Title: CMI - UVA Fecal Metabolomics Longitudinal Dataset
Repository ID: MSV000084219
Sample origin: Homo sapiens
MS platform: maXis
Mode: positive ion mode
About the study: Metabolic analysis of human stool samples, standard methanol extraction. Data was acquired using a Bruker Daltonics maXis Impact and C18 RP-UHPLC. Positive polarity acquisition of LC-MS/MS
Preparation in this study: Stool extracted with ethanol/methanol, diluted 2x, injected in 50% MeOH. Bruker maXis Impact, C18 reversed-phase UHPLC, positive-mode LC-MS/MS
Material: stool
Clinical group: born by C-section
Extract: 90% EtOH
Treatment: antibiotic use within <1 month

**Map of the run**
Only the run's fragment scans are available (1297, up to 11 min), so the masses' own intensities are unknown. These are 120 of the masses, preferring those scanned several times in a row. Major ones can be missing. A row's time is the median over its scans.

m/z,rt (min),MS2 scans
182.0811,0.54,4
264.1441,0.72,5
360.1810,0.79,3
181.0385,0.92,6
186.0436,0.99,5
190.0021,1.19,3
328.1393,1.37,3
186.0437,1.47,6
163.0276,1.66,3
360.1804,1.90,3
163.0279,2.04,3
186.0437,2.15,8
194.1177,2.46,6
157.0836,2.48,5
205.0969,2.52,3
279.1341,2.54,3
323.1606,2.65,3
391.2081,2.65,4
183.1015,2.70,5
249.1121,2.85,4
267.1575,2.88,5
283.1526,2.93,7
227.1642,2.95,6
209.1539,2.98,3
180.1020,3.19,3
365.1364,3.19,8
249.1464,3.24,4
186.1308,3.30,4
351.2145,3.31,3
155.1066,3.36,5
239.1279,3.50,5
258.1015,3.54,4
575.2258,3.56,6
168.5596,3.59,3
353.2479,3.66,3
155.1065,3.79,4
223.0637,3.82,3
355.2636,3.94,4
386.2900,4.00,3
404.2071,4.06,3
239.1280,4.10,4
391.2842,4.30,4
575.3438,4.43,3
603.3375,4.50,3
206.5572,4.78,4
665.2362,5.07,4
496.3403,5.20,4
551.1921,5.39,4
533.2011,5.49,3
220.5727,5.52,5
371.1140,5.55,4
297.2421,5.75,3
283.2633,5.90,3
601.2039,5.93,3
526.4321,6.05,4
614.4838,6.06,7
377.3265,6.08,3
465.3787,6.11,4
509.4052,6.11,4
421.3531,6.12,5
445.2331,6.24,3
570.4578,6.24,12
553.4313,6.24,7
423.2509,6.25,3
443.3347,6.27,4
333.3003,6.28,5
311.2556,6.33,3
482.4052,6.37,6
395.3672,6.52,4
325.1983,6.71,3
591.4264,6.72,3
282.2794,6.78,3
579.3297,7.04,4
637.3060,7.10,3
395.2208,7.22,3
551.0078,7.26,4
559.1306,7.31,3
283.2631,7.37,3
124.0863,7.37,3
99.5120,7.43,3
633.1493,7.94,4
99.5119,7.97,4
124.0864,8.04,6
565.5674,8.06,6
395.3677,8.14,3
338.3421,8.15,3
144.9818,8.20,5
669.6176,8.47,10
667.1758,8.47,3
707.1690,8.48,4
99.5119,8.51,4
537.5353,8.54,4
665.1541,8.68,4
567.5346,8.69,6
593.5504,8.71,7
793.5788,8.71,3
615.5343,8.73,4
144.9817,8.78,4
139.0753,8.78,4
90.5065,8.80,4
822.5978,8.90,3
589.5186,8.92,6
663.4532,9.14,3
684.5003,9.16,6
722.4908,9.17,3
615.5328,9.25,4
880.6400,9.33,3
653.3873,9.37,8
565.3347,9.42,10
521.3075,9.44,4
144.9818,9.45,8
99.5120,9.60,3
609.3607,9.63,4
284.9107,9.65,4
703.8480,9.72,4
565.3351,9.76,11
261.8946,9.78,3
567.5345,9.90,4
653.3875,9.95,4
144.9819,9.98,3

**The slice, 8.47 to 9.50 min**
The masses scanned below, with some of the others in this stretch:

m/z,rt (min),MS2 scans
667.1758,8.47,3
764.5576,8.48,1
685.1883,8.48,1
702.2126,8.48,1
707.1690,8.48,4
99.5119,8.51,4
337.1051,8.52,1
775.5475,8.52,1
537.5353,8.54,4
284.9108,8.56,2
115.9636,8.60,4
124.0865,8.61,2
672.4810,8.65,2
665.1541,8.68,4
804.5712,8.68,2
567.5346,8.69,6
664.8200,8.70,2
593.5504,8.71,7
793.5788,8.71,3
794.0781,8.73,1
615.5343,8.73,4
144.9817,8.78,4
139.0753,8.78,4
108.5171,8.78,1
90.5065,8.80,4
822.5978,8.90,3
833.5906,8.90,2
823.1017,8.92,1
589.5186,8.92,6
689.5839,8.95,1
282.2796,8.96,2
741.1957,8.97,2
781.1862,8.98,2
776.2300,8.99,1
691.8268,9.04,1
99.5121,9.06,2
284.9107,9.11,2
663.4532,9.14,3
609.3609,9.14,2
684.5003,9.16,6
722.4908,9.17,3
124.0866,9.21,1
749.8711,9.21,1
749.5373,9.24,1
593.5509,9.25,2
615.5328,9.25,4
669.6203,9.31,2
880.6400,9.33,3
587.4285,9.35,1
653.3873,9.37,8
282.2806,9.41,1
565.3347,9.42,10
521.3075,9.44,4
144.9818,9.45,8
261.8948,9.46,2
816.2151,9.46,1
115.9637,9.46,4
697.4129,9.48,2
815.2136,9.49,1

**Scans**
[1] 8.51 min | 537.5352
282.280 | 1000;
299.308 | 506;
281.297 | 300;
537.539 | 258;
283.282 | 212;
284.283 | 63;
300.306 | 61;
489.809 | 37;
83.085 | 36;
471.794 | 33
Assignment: [M+H]+ of C34H68N2O2; a weak lead is N-[2-(hexadecanoylamino)ethyl]hexadecanamide, CCCCCCCCCCCCCCCC(=O)NCCNC(=O)CCCCCCCCCCCCCCC or something close to it. Estimated probability 0.61. Likely class: Fatty Acyls. A better scan would help confirm this.
Peak formulas, by exact mass:
m/z 537.539 precursor
m/z 282.280 C18H36NO+
m/z 281.297 C18H37N2+

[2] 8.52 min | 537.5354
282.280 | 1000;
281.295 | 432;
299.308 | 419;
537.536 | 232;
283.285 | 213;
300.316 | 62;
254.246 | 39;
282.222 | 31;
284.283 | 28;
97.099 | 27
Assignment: [M+H]+ of C34H68N2O2; a weak lead is N-[2-(hexadecanoylamino)ethyl]hexadecanamide, CCCCCCCCCCCCCCCC(=O)NCCNC(=O)CCCCCCCCCCCCCCC or something close to it. Estimated probability 0.62. Likely class: Fatty Acyls. A better scan would help confirm this.
Peak formulas, by exact mass:
m/z 537.536 precursor
m/z 282.280 C18H36NO+
m/z 281.295 C18H37N2+

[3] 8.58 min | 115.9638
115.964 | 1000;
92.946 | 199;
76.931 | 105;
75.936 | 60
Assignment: Likely inorganic or metal-containing ion. A better scan would help confirm this. Estimated probability 0.72.

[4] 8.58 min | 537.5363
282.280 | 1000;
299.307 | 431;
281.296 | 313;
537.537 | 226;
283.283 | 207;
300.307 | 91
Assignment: [M+H]+ of C34H68N2O2; a weak lead is N-[2-(hexadecanoylamino)ethyl]hexadecanamide, CCCCCCCCCCCCCCCC(=O)NCCNC(=O)CCCCCCCCCCCCCCC or something close to it. Estimated probability 0.68. Likely class: Fatty Acyls.
Peak formulas, by exact mass:
m/z 537.537 precursor
m/z 299.307 C18H39N2O+
m/z 282.280 C18H36NO+
m/z 281.296 C18H37N2+

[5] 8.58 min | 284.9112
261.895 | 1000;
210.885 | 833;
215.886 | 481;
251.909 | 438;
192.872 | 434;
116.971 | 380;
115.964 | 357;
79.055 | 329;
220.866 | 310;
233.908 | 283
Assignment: Likely inorganic or metal-containing ion. A better scan would help confirm this. Estimated probability 0.76.

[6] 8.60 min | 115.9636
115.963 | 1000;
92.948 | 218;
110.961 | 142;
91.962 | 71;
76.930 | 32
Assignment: Likely inorganic or metal-containing ion. A better scan would help confirm this. Estimated probability 0.73.

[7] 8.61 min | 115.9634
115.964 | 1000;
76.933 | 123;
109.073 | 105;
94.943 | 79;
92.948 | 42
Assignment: Likely inorganic or metal-containing ion. A better scan would help confirm this. Estimated probability 0.75.

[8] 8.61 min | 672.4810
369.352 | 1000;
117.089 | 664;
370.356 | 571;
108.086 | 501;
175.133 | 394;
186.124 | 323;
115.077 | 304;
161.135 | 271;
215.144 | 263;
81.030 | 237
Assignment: No annotation.

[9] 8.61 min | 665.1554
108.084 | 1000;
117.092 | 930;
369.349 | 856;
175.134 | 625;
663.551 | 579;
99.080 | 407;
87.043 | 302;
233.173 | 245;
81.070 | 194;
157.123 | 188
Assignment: Small ions: 157.123 C9H17O2+, 117.092 C6H13O2+, 87.043 C4H7O2+, 81.070 C6H9+.

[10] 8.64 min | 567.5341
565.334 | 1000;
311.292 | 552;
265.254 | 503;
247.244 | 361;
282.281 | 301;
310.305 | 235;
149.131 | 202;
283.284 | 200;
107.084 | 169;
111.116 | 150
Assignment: Composition C36H71O4+; not identified further. A better scan would help confirm this.

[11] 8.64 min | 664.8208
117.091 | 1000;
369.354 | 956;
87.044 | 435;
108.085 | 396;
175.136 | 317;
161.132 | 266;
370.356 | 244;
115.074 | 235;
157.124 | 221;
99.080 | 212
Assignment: Small ions: 161.132 C12H17+, 117.091 C6H13O2+, 87.044 C4H7O2+.

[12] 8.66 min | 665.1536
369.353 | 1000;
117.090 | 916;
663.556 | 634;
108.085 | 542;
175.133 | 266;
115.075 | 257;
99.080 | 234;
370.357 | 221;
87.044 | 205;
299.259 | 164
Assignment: Small ions: 87.044 C4H7O2+.

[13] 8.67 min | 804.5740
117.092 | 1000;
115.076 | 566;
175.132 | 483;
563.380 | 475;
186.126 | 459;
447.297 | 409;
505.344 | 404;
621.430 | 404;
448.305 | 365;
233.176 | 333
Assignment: Small ions: 115.076 C6H11O2+.

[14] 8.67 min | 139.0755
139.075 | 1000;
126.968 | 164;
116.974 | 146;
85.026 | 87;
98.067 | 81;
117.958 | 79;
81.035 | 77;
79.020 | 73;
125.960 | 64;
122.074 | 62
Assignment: Composition C8H11O2+; not identified further. A better scan would help confirm this.

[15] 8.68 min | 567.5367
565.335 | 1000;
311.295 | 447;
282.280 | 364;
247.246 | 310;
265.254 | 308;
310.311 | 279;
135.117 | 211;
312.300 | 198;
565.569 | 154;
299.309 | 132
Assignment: Tentative composition C36H71O4+. Much of the strong signal is not assigned to this ion.

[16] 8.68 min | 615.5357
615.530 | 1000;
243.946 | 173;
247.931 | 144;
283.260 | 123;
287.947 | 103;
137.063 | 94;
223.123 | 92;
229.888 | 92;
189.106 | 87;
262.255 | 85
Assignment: Composition C38H72NaO4+; not identified further. Another ion of the same compound would help confirm this.

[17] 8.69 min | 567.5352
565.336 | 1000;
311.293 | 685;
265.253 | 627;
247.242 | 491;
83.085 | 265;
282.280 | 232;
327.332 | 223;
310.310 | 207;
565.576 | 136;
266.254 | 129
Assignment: Composition C36H71O4+; not identified further. Estimated probability 0.97. Likely class: Fatty Acyls.
Peak formulas, by exact mass:
m/z 311.293 C20H39O2+
m/z 265.253 C18H33O+
m/z 247.242 C18H31+
m/z 83.085 C6H11+

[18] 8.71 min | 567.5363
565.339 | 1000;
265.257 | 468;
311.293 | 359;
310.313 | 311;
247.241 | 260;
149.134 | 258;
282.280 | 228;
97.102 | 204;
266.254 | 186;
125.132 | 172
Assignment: Tentative composition C36H71O4+. A better scan would help confirm this. Much of the strong signal is not assigned to this ion.

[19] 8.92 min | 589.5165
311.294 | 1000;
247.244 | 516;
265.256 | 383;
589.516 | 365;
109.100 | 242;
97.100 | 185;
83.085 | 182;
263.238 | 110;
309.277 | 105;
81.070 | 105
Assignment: Likely formula C36H70O4 ([M+Na]+, ion C36H70NaO4+). Estimated probability 0.72.
Peak formulas, by exact mass:
m/z 589.516 precursor
m/z 311.294 C20H39O2+
m/z 309.277 C18H38NaO2+
m/z 263.238 C18H31O+
m/z 97.100 C7H13+
m/z 83.085 C6H11+
m/z 81.070 C6H9+

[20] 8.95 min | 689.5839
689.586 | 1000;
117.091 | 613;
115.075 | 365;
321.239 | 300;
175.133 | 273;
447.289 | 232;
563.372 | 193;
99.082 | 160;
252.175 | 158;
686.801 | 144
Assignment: Unknown.

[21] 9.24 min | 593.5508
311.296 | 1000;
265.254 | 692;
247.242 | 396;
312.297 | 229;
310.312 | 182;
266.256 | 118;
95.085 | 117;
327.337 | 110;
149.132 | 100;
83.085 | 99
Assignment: Composition C38H73O4+; not identified further. Estimated probability 0.99. Likely class: Fatty Acyls.
Peak formulas, by exact mass:
m/z 311.296 C20H39O2+
m/z 265.254 C18H33O+
m/z 247.242 C18H31+
m/z 149.132 C11H17+
m/z 95.085 C7H11+
m/z 83.085 C6H11+

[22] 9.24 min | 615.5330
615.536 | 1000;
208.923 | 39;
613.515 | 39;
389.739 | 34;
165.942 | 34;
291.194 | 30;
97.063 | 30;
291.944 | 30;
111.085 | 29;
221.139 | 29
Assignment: Composition C38H72NaO4+; not identified further. Another ion of the same compound would help confirm this.

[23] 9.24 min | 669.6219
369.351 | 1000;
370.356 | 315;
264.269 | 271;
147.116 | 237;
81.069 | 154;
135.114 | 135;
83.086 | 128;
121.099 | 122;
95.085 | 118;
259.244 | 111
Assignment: Tentative composition C45H81O3+. A better scan would help confirm this. Estimated probability 0.86.
Possible structures for C45H80O3 [M+H]+ (probability):
CCCCCCC(O)CCCCCCCCCCC(=O)OC1CCC2(C)C(=CCC3C2CCC2(C)C(C(C)CCCC(C)C)CCC32)C1 (24%)
CCCCCCCCCCCCCCCCCOC(=O)OC1CCC2(C)C(=CCC3C2CCC2(C)C(C(C)CCCC(C)C)CCC32)C1 (12%)
CC(C)CCCC(C)C1CCC2C3CC=C4CC(OC(=O)CCCCCCCCCCCCCCCCCO)CCC4(C)C3CCC12C (7%)
not listed (57%)
Peak formulas, by exact mass:
m/z 369.351 C27H45+
m/z 147.116 C11H15+
m/z 95.085 C7H11+
m/z 83.086 C6H11+

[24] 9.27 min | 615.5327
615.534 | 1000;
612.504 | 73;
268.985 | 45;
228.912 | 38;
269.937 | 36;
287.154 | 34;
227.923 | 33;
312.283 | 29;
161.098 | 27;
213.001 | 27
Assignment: Composition C38H72NaO4+; not identified further. Another ion of the same compound would help confirm this.

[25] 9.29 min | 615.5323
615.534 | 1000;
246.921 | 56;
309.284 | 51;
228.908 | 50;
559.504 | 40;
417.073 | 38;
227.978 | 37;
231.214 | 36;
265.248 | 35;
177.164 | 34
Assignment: Tentative composition C38H72NaO4+. Another ion of the same compound would help confirm this.

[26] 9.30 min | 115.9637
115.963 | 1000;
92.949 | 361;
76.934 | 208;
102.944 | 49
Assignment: Likely inorganic or metal-containing ion. A better scan would help confirm this. Estimated probability 0.67.

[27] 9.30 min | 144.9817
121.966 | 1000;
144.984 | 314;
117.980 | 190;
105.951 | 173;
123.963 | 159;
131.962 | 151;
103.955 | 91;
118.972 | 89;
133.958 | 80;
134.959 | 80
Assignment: Likely inorganic or metal-containing ion. Estimated probability 0.80.

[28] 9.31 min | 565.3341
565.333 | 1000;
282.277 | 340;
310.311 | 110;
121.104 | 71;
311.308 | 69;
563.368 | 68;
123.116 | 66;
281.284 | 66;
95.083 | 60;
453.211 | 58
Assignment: Small ions: 123.116 C9H15+.

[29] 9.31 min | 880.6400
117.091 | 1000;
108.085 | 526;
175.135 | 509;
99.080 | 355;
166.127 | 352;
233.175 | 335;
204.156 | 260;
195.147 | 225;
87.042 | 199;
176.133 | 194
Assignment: Unassigned.

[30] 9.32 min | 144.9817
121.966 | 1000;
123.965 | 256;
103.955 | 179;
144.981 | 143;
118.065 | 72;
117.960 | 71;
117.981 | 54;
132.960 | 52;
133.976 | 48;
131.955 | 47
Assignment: Likely inorganic or metal-containing ion. Estimated probability 0.80.

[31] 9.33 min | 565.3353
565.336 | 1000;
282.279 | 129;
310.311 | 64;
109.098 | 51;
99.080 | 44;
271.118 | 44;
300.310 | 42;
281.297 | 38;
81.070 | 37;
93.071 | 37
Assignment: Small ions: 93.071 C7H9+, 81.070 C6H9+.

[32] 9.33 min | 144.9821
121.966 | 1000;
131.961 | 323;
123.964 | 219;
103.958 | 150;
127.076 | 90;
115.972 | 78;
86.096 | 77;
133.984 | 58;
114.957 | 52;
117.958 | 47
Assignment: Likely inorganic or metal-containing ion. Estimated probability 0.80.

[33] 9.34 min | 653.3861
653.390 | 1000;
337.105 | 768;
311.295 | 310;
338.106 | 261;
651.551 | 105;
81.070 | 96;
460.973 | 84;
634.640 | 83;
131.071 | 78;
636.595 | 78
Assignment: Small ions: 131.071 C6H11O3+, 81.070 C6H9+.

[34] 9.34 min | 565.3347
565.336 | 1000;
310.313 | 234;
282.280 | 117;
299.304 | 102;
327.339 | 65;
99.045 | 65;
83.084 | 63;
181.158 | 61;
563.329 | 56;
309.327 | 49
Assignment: Small ions: 99.045 C5H7O2+.

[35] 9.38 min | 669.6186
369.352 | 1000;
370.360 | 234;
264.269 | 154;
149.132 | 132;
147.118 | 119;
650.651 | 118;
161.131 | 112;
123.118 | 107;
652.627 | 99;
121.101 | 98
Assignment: Likely formula C45H80O3 ([M+H]+, ion C45H81O3+). Estimated probability 0.76. Likely class: Steroids and steroid derivatives.
Possible structures for C45H80O3 [M+H]+ (probability):
CCCCCCC(O)CCCCCCCCCCC(=O)OC1CCC2(C)C(=CCC3C2CCC2(C)C(C(C)CCCC(C)C)CCC32)C1 (29%)
CCCCCCCCCCCCCCCCCOC(=O)OC1CCC2(C)C(=CCC3C2CCC2(C)C(C(C)CCCC(C)C)CCC32)C1 (15%)
CC(C)CCCC(C)C1CCC2C3CC=C4CC(OC(=O)CCCCCCCCCCCCCCCCCO)CCC4(C)C3CCC12C (8%)
CCCCCCCCCCCCCCCCC(O)C(=O)OC1CCC2(C)C(=CCC3C2CCC2(C)C(C(C)CCCC(C)C)CCC32)C1 (3%)
not listed (45%)
Peak formulas, by exact mass:
m/z 370.360 C27H46+•
m/z 369.352 C27H45+
m/z 149.132 C11H17+
m/z 121.101 C9H13+

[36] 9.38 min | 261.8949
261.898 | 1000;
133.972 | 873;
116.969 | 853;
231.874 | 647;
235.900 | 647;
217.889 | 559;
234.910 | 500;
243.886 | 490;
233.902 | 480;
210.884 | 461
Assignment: Tentative composition C4H2BrNNaO6+. A better scan would help confirm this. Much of the strong signal is not assigned to this ion.

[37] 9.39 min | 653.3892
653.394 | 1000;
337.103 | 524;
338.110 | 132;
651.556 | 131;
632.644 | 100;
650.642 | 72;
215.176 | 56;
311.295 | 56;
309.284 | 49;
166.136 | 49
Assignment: Tentative composition C35H57O11+. A better scan would help confirm this.

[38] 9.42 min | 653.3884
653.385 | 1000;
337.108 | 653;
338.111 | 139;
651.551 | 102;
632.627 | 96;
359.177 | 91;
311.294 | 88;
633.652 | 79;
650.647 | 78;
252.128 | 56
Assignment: Tentative composition C35H57O11+. A better scan would help confirm this. Estimated probability 0.74.
Peak formulas, by exact mass:
m/z 653.385 precursor
m/z 359.177 C28H23+
m/z 337.108 C20H17O5+
m/z 311.294 C20H39O2+

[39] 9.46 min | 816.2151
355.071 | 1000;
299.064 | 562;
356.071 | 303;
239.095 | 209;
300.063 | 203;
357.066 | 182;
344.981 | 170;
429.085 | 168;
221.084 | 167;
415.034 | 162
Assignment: Likely siloxane background ion. Estimated probability 0.95.

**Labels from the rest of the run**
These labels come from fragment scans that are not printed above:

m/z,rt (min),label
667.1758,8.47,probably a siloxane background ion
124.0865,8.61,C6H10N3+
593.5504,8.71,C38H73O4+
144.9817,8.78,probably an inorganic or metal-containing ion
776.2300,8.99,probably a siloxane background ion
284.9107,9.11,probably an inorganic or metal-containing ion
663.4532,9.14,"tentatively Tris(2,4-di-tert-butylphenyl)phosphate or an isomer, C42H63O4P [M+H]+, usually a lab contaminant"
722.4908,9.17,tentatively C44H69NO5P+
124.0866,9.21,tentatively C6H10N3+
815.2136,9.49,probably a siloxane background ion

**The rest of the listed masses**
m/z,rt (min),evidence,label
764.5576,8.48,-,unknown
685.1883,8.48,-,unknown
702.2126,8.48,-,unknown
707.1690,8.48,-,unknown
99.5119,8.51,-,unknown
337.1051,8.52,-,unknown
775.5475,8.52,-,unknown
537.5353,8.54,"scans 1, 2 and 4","tentatively N-[2-(hexadecanoylamino)ethyl]hexadecanamide or an isomer, C34H68N2O2 [M+H]+, usually a lab contaminant"
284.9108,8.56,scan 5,probably an inorganic or metal-containing ion
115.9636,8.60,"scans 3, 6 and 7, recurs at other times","probably an inorganic or metal-containing ion (perhaps background, or a peak's tail)"
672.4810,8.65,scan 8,unknown
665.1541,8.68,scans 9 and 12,unknown
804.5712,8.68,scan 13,unknown
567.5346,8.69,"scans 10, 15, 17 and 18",probably C36H71O4+
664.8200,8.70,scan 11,unknown
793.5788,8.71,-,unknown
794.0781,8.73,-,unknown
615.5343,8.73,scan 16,probably C38H72NaO4+
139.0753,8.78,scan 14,probably C8H11O2+
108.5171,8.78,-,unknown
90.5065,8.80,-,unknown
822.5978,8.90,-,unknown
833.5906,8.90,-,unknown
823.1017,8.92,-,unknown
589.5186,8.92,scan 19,probably C36H70O4 [M+Na]+
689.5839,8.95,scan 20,unknown
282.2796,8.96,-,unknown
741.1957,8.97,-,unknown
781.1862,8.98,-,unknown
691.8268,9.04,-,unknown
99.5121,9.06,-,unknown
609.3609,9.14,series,"probably a PEG-type polymer or detergent, in a series 44.026 Da apart in neutral mass"
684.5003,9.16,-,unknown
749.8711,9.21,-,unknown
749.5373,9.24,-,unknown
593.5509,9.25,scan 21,C38H73O4+
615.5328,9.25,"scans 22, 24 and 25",probably C38H72NaO4+
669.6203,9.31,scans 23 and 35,probably C45H80O3 [M+H]+
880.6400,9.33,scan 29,unknown
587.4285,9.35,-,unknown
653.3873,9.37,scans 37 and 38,"tentatively C35H57O11+, in a PEG-type series, so probably a contaminant"
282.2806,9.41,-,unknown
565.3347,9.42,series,"probably a PEG-type polymer or detergent, in a series 44.026 Da apart in neutral mass"
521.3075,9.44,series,"probably a PEG-type polymer or detergent, in a series 44.026 Da apart in neutral mass"
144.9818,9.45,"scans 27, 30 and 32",probably an inorganic or metal-containing ion
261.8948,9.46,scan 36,tentatively C4H2BrNNaO6+ (the spectrum may be mixed)
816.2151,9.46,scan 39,probably a siloxane background ion
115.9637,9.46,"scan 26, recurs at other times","probably an inorganic or metal-containing ion (perhaps background, or a peak's tail)"
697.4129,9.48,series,"probably a PEG-type polymer or detergent, in a series 44.026 Da apart in neutral mass"